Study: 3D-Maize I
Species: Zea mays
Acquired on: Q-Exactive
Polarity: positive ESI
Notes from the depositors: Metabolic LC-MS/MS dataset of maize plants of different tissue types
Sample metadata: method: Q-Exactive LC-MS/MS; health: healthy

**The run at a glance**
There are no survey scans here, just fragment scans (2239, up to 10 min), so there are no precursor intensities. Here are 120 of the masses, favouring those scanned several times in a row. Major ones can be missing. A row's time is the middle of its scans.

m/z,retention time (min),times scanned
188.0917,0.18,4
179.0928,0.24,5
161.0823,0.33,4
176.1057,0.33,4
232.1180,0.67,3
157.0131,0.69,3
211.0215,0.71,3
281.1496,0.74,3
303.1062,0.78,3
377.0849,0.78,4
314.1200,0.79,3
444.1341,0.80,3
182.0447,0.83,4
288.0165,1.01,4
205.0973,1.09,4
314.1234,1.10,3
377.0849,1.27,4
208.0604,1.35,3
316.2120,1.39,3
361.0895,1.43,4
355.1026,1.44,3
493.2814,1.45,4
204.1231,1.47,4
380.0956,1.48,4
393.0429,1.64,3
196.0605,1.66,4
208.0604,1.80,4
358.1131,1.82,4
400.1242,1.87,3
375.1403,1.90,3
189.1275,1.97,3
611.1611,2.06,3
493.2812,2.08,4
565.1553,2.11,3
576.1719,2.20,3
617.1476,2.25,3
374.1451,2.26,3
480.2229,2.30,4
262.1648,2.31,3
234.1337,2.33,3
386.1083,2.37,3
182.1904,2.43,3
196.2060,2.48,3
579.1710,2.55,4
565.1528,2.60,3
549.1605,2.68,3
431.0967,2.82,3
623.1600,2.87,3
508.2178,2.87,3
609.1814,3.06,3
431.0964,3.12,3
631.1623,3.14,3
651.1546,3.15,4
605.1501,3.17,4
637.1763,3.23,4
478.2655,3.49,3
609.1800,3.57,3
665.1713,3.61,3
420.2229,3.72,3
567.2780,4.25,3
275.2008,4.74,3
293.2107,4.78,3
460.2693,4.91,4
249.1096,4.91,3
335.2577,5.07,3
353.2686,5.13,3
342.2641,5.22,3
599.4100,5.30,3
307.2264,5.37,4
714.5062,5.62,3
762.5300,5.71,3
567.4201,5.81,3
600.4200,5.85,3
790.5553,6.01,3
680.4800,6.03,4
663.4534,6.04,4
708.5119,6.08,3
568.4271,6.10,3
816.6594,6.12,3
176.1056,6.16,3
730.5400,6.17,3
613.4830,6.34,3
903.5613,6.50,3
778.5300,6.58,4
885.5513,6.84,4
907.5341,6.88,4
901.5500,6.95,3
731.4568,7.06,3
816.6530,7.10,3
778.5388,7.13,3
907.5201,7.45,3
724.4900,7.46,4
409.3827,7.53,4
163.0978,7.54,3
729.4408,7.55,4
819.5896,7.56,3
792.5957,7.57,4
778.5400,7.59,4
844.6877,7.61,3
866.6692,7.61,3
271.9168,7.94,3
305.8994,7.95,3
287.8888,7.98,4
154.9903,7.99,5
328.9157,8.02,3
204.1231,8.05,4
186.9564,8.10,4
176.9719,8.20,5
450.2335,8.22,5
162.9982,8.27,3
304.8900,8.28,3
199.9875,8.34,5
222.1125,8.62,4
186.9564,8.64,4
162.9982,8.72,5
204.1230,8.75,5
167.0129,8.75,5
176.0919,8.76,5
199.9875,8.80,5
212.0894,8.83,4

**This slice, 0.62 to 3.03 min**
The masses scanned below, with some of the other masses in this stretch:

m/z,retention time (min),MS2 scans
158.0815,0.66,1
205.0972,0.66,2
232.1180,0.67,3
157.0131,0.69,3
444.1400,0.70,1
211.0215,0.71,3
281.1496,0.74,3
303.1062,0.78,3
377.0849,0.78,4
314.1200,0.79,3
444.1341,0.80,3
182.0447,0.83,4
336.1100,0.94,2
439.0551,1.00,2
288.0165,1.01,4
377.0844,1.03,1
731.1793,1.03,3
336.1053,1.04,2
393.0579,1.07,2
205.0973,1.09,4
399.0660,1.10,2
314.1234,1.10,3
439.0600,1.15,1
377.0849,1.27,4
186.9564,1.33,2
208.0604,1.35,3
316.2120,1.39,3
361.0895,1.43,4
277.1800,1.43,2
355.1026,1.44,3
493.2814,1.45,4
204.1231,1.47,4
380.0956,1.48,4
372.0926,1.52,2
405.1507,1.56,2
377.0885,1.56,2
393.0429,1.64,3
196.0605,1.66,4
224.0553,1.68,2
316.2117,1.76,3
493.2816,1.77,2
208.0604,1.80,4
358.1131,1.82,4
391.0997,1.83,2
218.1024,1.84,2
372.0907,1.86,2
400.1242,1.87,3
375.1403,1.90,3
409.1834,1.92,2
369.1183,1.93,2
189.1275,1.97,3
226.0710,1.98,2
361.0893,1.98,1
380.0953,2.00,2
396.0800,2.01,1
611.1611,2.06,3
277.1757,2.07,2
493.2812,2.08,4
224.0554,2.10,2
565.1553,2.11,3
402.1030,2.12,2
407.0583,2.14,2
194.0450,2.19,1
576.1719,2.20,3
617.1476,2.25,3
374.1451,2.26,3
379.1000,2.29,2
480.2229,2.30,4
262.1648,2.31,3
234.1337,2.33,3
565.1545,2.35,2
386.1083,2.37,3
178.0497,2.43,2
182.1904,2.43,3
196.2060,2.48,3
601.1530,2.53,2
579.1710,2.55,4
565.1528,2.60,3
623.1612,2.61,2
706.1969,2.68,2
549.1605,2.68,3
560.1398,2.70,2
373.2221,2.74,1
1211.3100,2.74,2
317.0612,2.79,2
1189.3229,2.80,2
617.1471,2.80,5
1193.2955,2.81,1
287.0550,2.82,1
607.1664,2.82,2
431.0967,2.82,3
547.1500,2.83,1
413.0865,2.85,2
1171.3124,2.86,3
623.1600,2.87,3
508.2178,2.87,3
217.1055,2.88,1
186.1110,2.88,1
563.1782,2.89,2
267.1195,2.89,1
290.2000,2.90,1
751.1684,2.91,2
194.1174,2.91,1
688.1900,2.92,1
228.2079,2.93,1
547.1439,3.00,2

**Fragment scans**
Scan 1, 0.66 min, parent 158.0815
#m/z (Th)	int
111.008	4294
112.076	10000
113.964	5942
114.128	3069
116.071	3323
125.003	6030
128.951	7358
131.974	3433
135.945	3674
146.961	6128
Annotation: Likely formula C7H11NO3 ([M+H]+, ion C7H12NO3+). Much of the strong signal is not assigned to this ion.

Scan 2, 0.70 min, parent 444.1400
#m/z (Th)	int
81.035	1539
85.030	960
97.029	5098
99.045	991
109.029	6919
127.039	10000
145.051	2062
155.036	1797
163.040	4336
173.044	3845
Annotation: Fragments with one fitting formula: 145.051 C7H5N4+, 127.039 C6H7O3+, 109.029 C6H5O2+, 97.029 C5H5O2+.

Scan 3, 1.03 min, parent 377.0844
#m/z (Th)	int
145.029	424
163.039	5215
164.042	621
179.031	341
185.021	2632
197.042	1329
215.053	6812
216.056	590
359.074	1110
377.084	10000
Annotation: [M+Na]+ of Chlorogenic Acid (C16H18O9); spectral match. c1c(C=CC(=O)OC2CC(O)(C(=O)O)CC(O)C2O)ccc(O)c1O Ambiguous: Cryptochlorogenic acid (O=C(C=Cc1ccc(O)c(O)c1)OC1C(O)CC(O)(C(=O)O)CC1O) fits too. Class: Organic oxygen compounds / Organooxygen compounds.
Peak assignments:
163.039 C9H7O3+
185.021 C9H6NaO3+ (loss of C7H12O6)
197.042 C7H10NaO5+ (loss of C9H8O4)
215.053 C7H12NaO6+ (loss of C9H6O3)
359.074 C16H16NaO8+ (loss of H2O)
377.084 C16H18NaO9+ (precursor)

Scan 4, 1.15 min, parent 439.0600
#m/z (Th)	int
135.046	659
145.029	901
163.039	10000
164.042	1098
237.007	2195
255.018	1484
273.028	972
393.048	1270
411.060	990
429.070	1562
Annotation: Ranked ion formulas (unconfirmed): C13H21N4O7P2S+ 0.11.

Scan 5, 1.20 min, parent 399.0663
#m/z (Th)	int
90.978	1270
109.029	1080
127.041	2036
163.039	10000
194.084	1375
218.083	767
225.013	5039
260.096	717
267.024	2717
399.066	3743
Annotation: Elutes with scan 3, and the two masses fit one molecule, C16H18O9, as [M+Na]+ there and [M+2Na-H]+ here. Going by this scan only: Losses from the precursor: C5H8O4 to 267.024. Fragments with one fitting formula: 109.029 C6H5O2+.

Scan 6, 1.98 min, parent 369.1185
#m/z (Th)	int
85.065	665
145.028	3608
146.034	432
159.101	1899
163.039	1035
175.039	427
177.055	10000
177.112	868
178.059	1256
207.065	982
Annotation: Likely formula C17H20O9 ([M+H]+, ion C17H21O9+). (p = 0.86).
Peak assignments:
85.065 C5H9O+
145.028 C9H5O2+
159.101 C8H15O3+
163.039 C9H7O3+
175.039 C10H7O3+ (loss of C7H14O6)
177.055 C10H9O3+ (loss of C7H12O6)
207.065 C11H11O4+ (loss of C6H10O5)
Structure candidates for C17H20O9 [M+H]+, most likely first:
4-Feruloylquinic acid, COc1cc(C=CC(=O)OC2C(O)CC(O)(C(=O)O)CC2O)ccc1O, p=16%
3-O-Feruloylquinic acid, COc1cc(C=CC(=O)OC2CC(O)(C(=O)O)CC(O)C2O)ccc1O, p=12%
Methyl chlorogenate, COC(=O)C1(O)CC(O)C(O)C(OC(=O)C=Cc2ccc(O)c(O)c2)C1, p=4%
other, p=68%

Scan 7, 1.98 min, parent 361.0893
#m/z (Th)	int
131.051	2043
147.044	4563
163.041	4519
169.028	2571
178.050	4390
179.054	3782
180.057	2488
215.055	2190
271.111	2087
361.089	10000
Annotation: The ion is C13H22KO9+. This ion alone may not settle the call.

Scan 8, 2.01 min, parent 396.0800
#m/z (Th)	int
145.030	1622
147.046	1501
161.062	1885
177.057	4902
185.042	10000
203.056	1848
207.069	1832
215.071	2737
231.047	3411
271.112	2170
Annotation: Unassigned.

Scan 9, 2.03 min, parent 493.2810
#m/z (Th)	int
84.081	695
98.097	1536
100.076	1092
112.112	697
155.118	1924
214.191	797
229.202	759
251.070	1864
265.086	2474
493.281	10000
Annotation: [M+H]+ of C28H36N4O4; a weak lead is O=C1C2c3cc(ccc3OC2c2ccc(O)cc2)C2CC(O)=NCCCN1CCCCNCCCN2 or something close to it. (p = 0.51).
Peak assignments:
84.081 C5H10N+
98.097 C6H12N+
100.076 C5H10NO+
112.112 C7H14N+
155.118 C8H15N2O+
214.191 C11H24N3O+
229.202 C11H25N4O+
251.070 C16H11O3+
265.086 C17H13O3+
493.281 C28H37N4O4+ (precursor)
Structure candidates for C28H36N4O4 [M+H]+, most likely first:
O=C1C2c3cc(ccc3OC2c2ccc(O)cc2)C2CC(O)=NCCCN1CCCCNCCCN2, p=35%
O=C1CC2NCCCNCCCCN(CCCN1)C(=O)C=Cc1ccc(O)c(c1)Oc1ccc2cc1, p=12%
O=C1CC2NCCCNCCCCN(CCCN1)C(=O)C1c3c(cccc32)OC1c1ccc(O)cc1, p=11%
O=C1CC2NCCCCNCCCN(CCCN1)C(=O)C1c3cc2ccc3OC1c1ccc(O)cc1, p=6%
other, p=36%

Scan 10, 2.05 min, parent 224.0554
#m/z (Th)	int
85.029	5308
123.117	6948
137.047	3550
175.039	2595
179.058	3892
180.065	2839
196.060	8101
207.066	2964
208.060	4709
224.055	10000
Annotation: The ion is C10H10NO5+. This scan alone may not settle the call. (p = 0.96).
Peak assignments:
85.029 C4H5O2+ (loss of C6H5NO3)
137.047 C7H7NO2+•
179.058 C9H9NO3+•
180.065 C9H10NO3+ (loss of CO2)
196.060 C9H10NO4+ (loss of CO)
224.055 C10H10NO5+ (precursor)

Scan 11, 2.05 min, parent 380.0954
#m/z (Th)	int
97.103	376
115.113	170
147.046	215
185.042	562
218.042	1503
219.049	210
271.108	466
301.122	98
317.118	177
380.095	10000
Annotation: Likely formula C15H19NO9 ([M+Na]+, ion C15H19NNaO9+). This scan alone may not settle the call. (p = 0.90).
Peak assignments:
185.042 C6H10NaO5+ (loss of C9H9NO4)
218.042 C9H9NNaO4+ (loss of C6H10O5)
219.049 C6H12NaO7+ (loss of C9H7NO2)
380.095 C15H19NNaO9+ (precursor)

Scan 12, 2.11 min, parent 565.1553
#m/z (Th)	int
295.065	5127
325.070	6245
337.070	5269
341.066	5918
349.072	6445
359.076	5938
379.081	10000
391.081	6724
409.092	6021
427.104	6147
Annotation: The ion is C26H29O14+.

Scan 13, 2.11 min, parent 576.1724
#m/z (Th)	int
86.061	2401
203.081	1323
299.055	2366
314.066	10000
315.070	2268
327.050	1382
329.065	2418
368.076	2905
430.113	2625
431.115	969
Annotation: Fragments with one fitting formula: 86.061 C4H8NO+.

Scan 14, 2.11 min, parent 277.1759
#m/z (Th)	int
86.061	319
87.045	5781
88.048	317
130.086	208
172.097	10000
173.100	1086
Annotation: Best ion formula, uncertain: C12H25N2O5+. (p = 0.90).
Peak assignments:
87.045 C4H7O2+ (loss of C8H18N2O3)
172.097 C8H14NO3+ (loss of C4H11NO2)

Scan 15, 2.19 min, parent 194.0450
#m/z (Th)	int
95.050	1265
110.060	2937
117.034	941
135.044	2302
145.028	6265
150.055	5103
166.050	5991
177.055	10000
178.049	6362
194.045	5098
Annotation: The ion is C9H8NO4+.

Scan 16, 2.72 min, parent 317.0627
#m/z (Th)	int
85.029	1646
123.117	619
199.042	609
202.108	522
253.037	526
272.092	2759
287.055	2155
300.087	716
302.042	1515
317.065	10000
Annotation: Best ion formula, uncertain: C16H13O7+.

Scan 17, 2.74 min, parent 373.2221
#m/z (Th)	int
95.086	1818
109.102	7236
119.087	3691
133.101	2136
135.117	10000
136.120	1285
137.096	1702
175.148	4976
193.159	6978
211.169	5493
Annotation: Likely formula C19H32O7 ([M+H]+, ion C19H33O7+). (p = 0.98). Class: Fatty Acyls.
Peak assignments:
95.086 C7H11+
109.102 C8H13+
133.101 C10H13+
135.117 C10H15+
137.096 C9H13O+
175.148 C13H19+ (loss of C6H14O7)
193.159 C13H21O+ (loss of C6H12O6)
211.169 C13H23O2+ (loss of C6H10O5)
Structure candidates for C19H32O7 [M+H]+, most likely first:
CC1=CC(=O)CC(C)(C)C1CCC(C)OC1OC(CO)C(O)C(O)C1O, p=12%
other, p=88%

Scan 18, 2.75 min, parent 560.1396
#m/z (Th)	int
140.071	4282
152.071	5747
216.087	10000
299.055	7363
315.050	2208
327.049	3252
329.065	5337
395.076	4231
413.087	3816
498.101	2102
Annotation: Best ion formula, uncertain: C26H26NO13+. (p = 0.56).
Peak assignments:
140.071 C7H10NO2+
152.071 C8H10NO2+
216.087 C9H14NO5+
299.055 C16H11O6+
315.050 C16H11O7+
327.049 C17H11O7+
329.065 C17H13O7+
395.076 C21H15O8+ (loss of C5H11NO5)
413.087 C21H17O9+ (loss of C5H9NO4)

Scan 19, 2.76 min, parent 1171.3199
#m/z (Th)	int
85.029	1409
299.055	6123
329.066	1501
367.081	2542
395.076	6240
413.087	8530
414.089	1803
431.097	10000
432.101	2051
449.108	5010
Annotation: Best ion formula, uncertain: C54H59O29+. This ion alone may not settle the call. (p = 0.86).
Peak assignments:
85.029 C4H5O2+
299.055 C16H11O6+
329.066 C17H13O7+
367.081 C20H15O7+
395.076 C21H15O8+
413.087 C21H17O9+
431.097 C21H19O10+
449.108 C21H21O11+

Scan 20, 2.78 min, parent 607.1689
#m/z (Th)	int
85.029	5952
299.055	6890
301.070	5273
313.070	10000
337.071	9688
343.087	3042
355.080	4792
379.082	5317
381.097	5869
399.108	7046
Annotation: Best ion formula, uncertain: C28H31O15+. This ion alone may not settle the call. (p = 0.55).
Peak assignments:
85.029 C4H5O2+
299.055 C16H11O6+
301.070 C16H13O6+
313.070 C17H13O6+
337.071 C19H13O6+
343.087 C11H19O12+
355.080 C19H15O7+
379.082 C21H15O7+
381.097 C21H17O7+
399.108 C21H19O8+

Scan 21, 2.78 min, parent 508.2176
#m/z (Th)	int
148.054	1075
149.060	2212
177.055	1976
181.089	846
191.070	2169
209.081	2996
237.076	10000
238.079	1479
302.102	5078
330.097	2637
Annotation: Best ion formula, uncertain: C25H34NO10+. (p = 0.81).
Peak assignments:
149.060 C9H9O2+
177.055 C10H9O3+
191.070 C11H11O3+
209.081 C11H13O4+
237.076 C12H13O5+
302.102 C16H16NO5+
330.097 C17H16NO6+ (loss of C8H18O4)

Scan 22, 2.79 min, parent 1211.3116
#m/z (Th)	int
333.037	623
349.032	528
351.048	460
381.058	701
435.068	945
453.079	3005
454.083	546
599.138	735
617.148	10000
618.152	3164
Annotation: The ion is C54H60NaO30+. Much of the strong signal is not assigned to this ion.

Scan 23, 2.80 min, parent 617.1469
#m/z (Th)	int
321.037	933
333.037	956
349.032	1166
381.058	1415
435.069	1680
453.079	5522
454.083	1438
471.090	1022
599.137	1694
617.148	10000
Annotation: Likely 2''-O-rhamnosylisoorietin, CC1OC(OC2C(c3c(O)cc4oc(-c5ccc(O)c(O)c5)cc(=O)c4c3O)OC(CO)C(O)C2O)C(O)C(O)C1O or a close isomer (C27H30O15, [M+Na]+). (p = 0.85).
Peak assignments:
321.037 C16H10NaO6+
333.037 C17H10NaO6+
349.032 C17H10NaO7+
381.058 C18H14NaO8+
435.069 C21H16NaO9+ (loss of C6H14O6)
453.079 C21H18NaO10+ (loss of C6H12O5)
471.090 C21H20NaO11+ (loss of C6H10O4)
599.137 C27H28NaO14+ (loss of H2O)
617.148 C27H30NaO15+ (precursor)
Structure candidates for C27H30O15 [M+Na]+, most likely first:
2''-O-rhamnosylisoorietin, CC1OC(OC2C(c3c(O)cc4oc(-c5ccc(O)c(O)c5)cc(=O)c4c3O)OC(CO)C(O)C2O)C(O)C(O)C1O, p=33%
Orientin 2''-O-rhamnoside, CC1OC(OC2C(c3c(O)cc(O)c4c(=O)cc(-c5ccc(O)c(O)c5)oc34)OC(CO)C(O)C2O)C(O)C(O)C1O, p=4%
other, p=63%

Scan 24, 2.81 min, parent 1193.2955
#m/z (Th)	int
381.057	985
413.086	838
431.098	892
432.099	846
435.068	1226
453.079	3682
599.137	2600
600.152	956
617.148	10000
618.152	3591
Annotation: Best ion formula, uncertain: C54H58NaO29+. This ion alone may not settle the call. Much of the strong signal is not assigned to this ion.

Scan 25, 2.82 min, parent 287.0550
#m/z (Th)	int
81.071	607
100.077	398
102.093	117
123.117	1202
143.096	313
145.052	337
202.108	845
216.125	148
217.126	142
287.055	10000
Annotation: Best ion formula, uncertain: C15H11O6+. This scan alone may not settle the call.

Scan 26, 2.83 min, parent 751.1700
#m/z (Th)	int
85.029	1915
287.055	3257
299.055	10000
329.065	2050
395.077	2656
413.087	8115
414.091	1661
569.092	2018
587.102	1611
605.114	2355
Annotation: Losses from the precursor: C6H10O4 to 605.114. Ranked ion formulas (unconfirmed): C31H36NaO20+ 0.52. If right, neutral C31H36O20, [M+Na]+. If C31H36NaO20+: assigned ions: 587.102 C25H24NaO15+, 569.092 C25H22NaO14+, 395.077 C21H15O8+, 299.055 C16H11O6+, 287.055 C15H11O6+, 85.029 C4H5O2+.

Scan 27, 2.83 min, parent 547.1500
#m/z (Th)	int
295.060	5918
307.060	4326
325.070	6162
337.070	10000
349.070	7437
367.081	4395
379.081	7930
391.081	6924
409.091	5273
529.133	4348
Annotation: Unknown.

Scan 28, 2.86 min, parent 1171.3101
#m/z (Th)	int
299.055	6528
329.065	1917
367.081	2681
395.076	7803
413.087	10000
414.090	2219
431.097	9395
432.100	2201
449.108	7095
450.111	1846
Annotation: Best ion formula, uncertain: C54H59O29+. This ion alone may not settle the call. (p = 0.88).
Peak assignments:
299.055 C16H11O6+
329.065 C17H13O7+
367.081 C20H15O7+
395.076 C21H15O8+
413.087 C21H17O9+
431.097 C21H19O10+
449.108 C21H21O11+

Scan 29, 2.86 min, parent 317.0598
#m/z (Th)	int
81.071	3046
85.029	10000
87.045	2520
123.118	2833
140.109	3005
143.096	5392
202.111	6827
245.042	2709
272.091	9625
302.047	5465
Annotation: Fragments with one fitting formula: 85.029 C4H5O2+.

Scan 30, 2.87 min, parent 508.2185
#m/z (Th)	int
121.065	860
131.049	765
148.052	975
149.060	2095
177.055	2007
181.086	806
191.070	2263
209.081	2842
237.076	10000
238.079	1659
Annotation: Likely formula C25H30O10 ([M+NH4]+, ion C25H34NO10+). (p = 0.81).
Peak assignments:
121.065 C8H9O+
131.049 C9H7O+
149.060 C9H9O2+
177.055 C10H9O3+
181.086 C10H13O3+
191.070 C11H11O3+
209.081 C11H13O4+
237.076 C12H13O5+

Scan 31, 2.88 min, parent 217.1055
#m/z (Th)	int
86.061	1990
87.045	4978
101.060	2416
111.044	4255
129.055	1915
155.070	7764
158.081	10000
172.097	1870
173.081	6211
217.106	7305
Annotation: Best ion formula, uncertain: C9H14N4NaO+. This spectrum alone may not be enough to confirm it.

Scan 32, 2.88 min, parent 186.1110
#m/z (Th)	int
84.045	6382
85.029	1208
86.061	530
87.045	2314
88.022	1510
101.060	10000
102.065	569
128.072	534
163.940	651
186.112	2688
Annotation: Fragments with one fitting formula: 101.060 C5H9O2+.

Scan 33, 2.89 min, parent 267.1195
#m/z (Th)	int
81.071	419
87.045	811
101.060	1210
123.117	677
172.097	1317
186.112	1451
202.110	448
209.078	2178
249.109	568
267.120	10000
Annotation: Best ion formula, uncertain: C12H20NaO5+. This scan alone may not settle the call. (p = 0.77).
Peak assignments:
87.045 C4H7O2+ (loss of C8H13NaO3)
101.060 C5H9O2+ (loss of C7H11NaO3)
123.117 C9H15+ (loss of C3H5NaO5)
209.078 C9H14NaO4+ (loss of C3H6O)
249.109 C12H18NaO4+ (loss of H2O)
267.120 C12H20NaO5+ (precursor)

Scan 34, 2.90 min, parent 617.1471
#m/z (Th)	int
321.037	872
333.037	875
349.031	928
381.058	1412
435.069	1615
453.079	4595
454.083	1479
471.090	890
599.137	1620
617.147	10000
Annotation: Likely 2''-O-rhamnosylisoorietin, CC1OC(OC2C(c3c(O)cc4oc(-c5ccc(O)c(O)c5)cc(=O)c4c3O)OC(CO)C(O)C2O)C(O)C(O)C1O or a close isomer (C27H30O15, [M+Na]+). (p = 0.85).
Peak assignments:
321.037 C16H10NaO6+
333.037 C17H10NaO6+
349.031 C17H10NaO7+
381.058 C18H14NaO8+
435.069 C21H16NaO9+ (loss of C6H14O6)
453.079 C21H18NaO10+ (loss of C6H12O5)
471.090 C21H20NaO11+ (loss of C6H10O4)
599.137 C27H28NaO14+ (loss of H2O)
617.147 C27H30NaO15+ (precursor)
Structure candidates for C27H30O15 [M+Na]+, most likely first:
2''-O-rhamnosylisoorietin, CC1OC(OC2C(c3c(O)cc4oc(-c5ccc(O)c(O)c5)cc(=O)c4c3O)OC(CO)C(O)C2O)C(O)C(O)C1O, p=33%
Orientin 2''-O-rhamnoside, CC1OC(OC2C(c3c(O)cc(O)c4c(=O)cc(-c5ccc(O)c(O)c5)oc34)OC(CO)C(O)C2O)C(O)C(O)C1O, p=4%
other, p=63%

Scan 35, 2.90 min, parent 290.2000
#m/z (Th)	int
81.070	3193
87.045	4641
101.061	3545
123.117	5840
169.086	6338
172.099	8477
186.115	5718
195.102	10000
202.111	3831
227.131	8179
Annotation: Fragments with one fitting formula: 123.117 C9H15+, 87.045 C4H7O2+, 81.070 C6H9+.

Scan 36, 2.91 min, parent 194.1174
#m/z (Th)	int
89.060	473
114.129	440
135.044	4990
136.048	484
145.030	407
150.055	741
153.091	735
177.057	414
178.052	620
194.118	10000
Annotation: Likely formula C11H15NO2 ([M+H]+, ion C11H16NO2+). (p = 0.87).
Peak assignments:
135.044 C8H7O2+ (loss of C3H9N)
150.055 C8H8NO2+ (loss of C3H8)
153.091 C9H13O2+ (loss of C2H3N)
194.118 C11H16NO2+ (precursor)

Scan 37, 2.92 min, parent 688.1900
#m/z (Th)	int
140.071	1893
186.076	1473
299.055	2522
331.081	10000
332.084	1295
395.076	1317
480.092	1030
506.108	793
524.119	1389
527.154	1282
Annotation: Fragments with one fitting formula: 140.071 C7H10NO2+. Ranked ion formulas (unconfirmed): C32H34NO16+ 0.23.

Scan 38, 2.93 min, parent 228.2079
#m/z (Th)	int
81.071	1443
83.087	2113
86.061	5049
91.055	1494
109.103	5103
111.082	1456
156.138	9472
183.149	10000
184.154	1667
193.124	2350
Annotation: Best ion formula, uncertain: C12H26N3O+. This scan alone may not settle the call.

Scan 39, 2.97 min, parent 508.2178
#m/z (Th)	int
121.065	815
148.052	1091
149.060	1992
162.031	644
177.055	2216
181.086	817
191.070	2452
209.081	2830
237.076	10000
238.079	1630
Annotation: Likely formula C25H30O10 ([M+NH4]+, ion C25H34NO10+). (p = 0.81).
Peak assignments:
121.065 C8H9O+
148.052 C9H8O2+•
149.060 C9H9O2+
177.055 C10H9O3+
181.086 C10H13O3+
191.070 C11H11O3+
209.081 C11H13O4+
237.076 C12H13O5+

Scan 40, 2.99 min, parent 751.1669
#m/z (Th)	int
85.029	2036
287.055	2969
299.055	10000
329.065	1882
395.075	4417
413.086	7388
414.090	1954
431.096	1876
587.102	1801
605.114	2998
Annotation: Fragments with one fitting formula: 85.029 C4H5O2+. Ranked ion formulas (unconfirmed): C28H35N2O22+ 0.12.

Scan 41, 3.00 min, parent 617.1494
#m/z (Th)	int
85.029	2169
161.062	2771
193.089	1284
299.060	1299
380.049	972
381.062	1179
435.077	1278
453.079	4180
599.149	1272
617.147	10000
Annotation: [M+Na]+ of C27H30O15; a weak lead is 2''-O-rhamnosylisoorietin, CC1OC(OC2C(c3c(O)cc4oc(-c5ccc(O)c(O)c5)cc(=O)c4c3O)OC(CO)C(O)C2O)C(O)C(O)C1O or something close to it. (p = 0.69).
Peak assignments:
85.029 C4H5O2+
299.060 C7H16NaO11+
381.062 C20H13O8+
453.079 C21H18NaO10+ (loss of C6H12O5)
617.147 C27H30NaO15+ (precursor)

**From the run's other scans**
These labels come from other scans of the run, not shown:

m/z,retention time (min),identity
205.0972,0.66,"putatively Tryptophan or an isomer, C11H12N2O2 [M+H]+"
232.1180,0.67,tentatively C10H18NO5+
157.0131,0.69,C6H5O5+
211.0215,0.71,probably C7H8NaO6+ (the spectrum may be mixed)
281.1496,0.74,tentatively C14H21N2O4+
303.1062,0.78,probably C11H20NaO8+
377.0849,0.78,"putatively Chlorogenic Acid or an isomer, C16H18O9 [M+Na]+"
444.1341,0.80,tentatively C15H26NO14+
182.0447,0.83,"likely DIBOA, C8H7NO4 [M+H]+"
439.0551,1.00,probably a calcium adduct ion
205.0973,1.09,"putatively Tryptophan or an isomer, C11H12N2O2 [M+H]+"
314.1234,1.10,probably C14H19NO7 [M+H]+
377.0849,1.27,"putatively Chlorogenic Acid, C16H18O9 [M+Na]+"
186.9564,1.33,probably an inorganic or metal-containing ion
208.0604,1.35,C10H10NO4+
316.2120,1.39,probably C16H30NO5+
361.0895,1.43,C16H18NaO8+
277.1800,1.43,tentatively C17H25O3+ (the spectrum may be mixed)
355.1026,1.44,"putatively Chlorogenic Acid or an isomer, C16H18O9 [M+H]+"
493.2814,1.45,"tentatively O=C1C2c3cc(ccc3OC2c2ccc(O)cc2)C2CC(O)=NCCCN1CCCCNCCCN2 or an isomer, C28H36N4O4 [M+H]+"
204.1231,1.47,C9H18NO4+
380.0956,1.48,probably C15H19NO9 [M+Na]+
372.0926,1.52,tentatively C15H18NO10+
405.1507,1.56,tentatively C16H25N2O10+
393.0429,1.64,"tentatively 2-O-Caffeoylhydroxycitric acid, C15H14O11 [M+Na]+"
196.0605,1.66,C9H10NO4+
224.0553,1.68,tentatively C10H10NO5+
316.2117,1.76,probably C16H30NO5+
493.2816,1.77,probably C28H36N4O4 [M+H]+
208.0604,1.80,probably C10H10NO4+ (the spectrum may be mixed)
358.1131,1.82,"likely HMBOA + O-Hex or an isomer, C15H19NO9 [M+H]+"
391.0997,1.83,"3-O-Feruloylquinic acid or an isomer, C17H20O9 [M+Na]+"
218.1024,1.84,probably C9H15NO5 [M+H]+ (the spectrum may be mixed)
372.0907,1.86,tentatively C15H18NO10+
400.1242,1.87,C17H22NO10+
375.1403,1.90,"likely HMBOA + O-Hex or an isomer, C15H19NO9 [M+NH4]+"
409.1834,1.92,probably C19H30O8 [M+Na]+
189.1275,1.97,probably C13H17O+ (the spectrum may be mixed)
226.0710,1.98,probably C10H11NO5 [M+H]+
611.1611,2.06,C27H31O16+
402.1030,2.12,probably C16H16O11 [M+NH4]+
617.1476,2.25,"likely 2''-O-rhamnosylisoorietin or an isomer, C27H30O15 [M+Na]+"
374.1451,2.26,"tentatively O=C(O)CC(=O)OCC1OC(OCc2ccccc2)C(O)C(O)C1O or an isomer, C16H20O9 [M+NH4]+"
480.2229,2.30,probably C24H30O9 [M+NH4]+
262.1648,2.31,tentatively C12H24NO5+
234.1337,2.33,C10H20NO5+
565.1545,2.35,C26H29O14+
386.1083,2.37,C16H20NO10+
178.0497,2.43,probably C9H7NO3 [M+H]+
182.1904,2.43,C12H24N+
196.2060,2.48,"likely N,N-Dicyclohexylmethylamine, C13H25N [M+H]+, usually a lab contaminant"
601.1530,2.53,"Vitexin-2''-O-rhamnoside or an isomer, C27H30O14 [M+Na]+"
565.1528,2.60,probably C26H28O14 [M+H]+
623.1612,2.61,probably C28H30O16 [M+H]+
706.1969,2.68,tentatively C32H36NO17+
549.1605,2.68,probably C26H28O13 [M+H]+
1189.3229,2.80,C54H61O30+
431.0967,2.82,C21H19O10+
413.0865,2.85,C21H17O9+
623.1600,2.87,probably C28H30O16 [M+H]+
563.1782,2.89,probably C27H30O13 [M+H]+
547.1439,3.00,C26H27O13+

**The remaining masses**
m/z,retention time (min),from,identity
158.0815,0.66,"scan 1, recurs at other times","probably C7H11NO3 [M+H]+ (the spectrum may be mixed) (perhaps background, or a peak's tail)"
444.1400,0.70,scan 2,no label
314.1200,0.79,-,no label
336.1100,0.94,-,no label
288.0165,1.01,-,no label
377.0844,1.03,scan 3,"putatively Chlorogenic Acid or an isomer, C16H18O9 [M+Na]+"
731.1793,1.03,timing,probably [2M+Na]+ of the molecule that gives 377.0844 (putatively Chlorogenic Acid or an isomer)
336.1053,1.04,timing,probably [M+Na]+ of the molecule that gives 314.1234 (C14H19NO7)
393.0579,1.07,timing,probably [M+K]+ of the molecule that gives 377.0844 (putatively Chlorogenic Acid or an isomer)
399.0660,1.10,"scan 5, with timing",probably [M+2Na-H]+ of the molecule that gives 377.0844 (putatively Chlorogenic Acid or an isomer)
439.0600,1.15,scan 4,no label
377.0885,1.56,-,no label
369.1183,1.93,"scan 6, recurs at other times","probably C17H20O9 [M+H]+ (perhaps background, or a peak's tail)"
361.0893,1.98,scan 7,probably C13H22KO9+
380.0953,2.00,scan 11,probably C15H19NO9 [M+Na]+
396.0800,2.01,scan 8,no label
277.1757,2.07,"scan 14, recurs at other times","tentatively C12H25N2O5+ (perhaps background, or a peak's tail)"
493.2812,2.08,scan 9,"tentatively O=C1C2c3cc(ccc3OC2c2ccc(O)cc2)C2CC(O)=NCCCN1CCCCNCCCN2 or an isomer, C28H36N4O4 [M+H]+"
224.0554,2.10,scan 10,probably C10H10NO5+
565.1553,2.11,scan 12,probably C26H29O14+
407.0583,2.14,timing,probably [M+Na]+ of the molecule that gives 402.1030 (C16H16O11)
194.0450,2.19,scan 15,probably C9H8NO4+
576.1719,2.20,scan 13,no label
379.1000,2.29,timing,probably [M+Na]+ of the molecule that gives 374.1451 (tentatively O=C(O)CC(=O)OCC1OC(OCc2ccccc2)C(O)C(O)C1O or an isomer)
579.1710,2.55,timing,probably [M+H]+ of the molecule that gives 601.1530 (Vitexin-2''-O-rhamnoside or an isomer)
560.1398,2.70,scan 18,tentatively C26H26NO13+
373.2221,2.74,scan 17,probably C19H32O7 [M+H]+
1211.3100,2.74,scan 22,probably C54H60NaO30+ (the spectrum may be mixed)
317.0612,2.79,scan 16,tentatively C16H13O7+
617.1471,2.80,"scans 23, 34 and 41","likely 2''-O-rhamnosylisoorietin or an isomer, C27H30O15 [M+Na]+"
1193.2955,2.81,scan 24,tentatively C54H58NaO29+ (the spectrum may be mixed)
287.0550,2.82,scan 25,tentatively C15H11O6+
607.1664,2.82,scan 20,tentatively C28H31O15+
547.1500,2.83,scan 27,no label
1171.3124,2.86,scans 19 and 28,tentatively C54H59O29+
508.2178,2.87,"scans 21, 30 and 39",probably C25H30O10 [M+NH4]+
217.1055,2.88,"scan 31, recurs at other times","tentatively C9H14N4NaO+ (perhaps background, or a peak's tail)"
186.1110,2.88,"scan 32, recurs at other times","no label (perhaps background, or a peak's tail)"
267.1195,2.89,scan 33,tentatively C12H20NaO5+
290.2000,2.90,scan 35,no label
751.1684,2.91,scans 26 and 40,no label
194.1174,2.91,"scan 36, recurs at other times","probably C11H15NO2 [M+H]+ (perhaps background, or a peak's tail)"
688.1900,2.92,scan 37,no label
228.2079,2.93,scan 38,tentatively C12H26N3O+

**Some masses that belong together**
- At 1.03 min, 4 masses probably come from one molecule, putatively Chlorogenic Acid or an isomer (C16H18O9): 377.0844 [M+Na]+, 393.0579 [M+K]+, 399.0660 [M+2Na-H]+ and 731.1793 [2M+Na]+.
- At 1.10 min, 2 masses probably come from one molecule, C14H19NO7: 314.1234 [M+H]+ and 336.1053 [M+Na]+.
- At 2.12 min, 2 masses probably come from one molecule, C16H16O11: 402.1030 [M+NH4]+ and 407.0583 [M+Na]+.
- At 2.26 min, 2 masses probably come from one molecule, tentatively O=C(O)CC(=O)OCC1OC(OCc2ccccc2)C(O)C(O)C1O or an isomer (C16H20O9): 374.1451 [M+NH4]+ and 379.1000 [M+Na]+.
- At 2.53 min, 2 masses probably come from one molecule, Vitexin-2''-O-rhamnoside or an isomer (C27H30O14): 601.1530 [M+Na]+ and 579.1710 [M+H]+.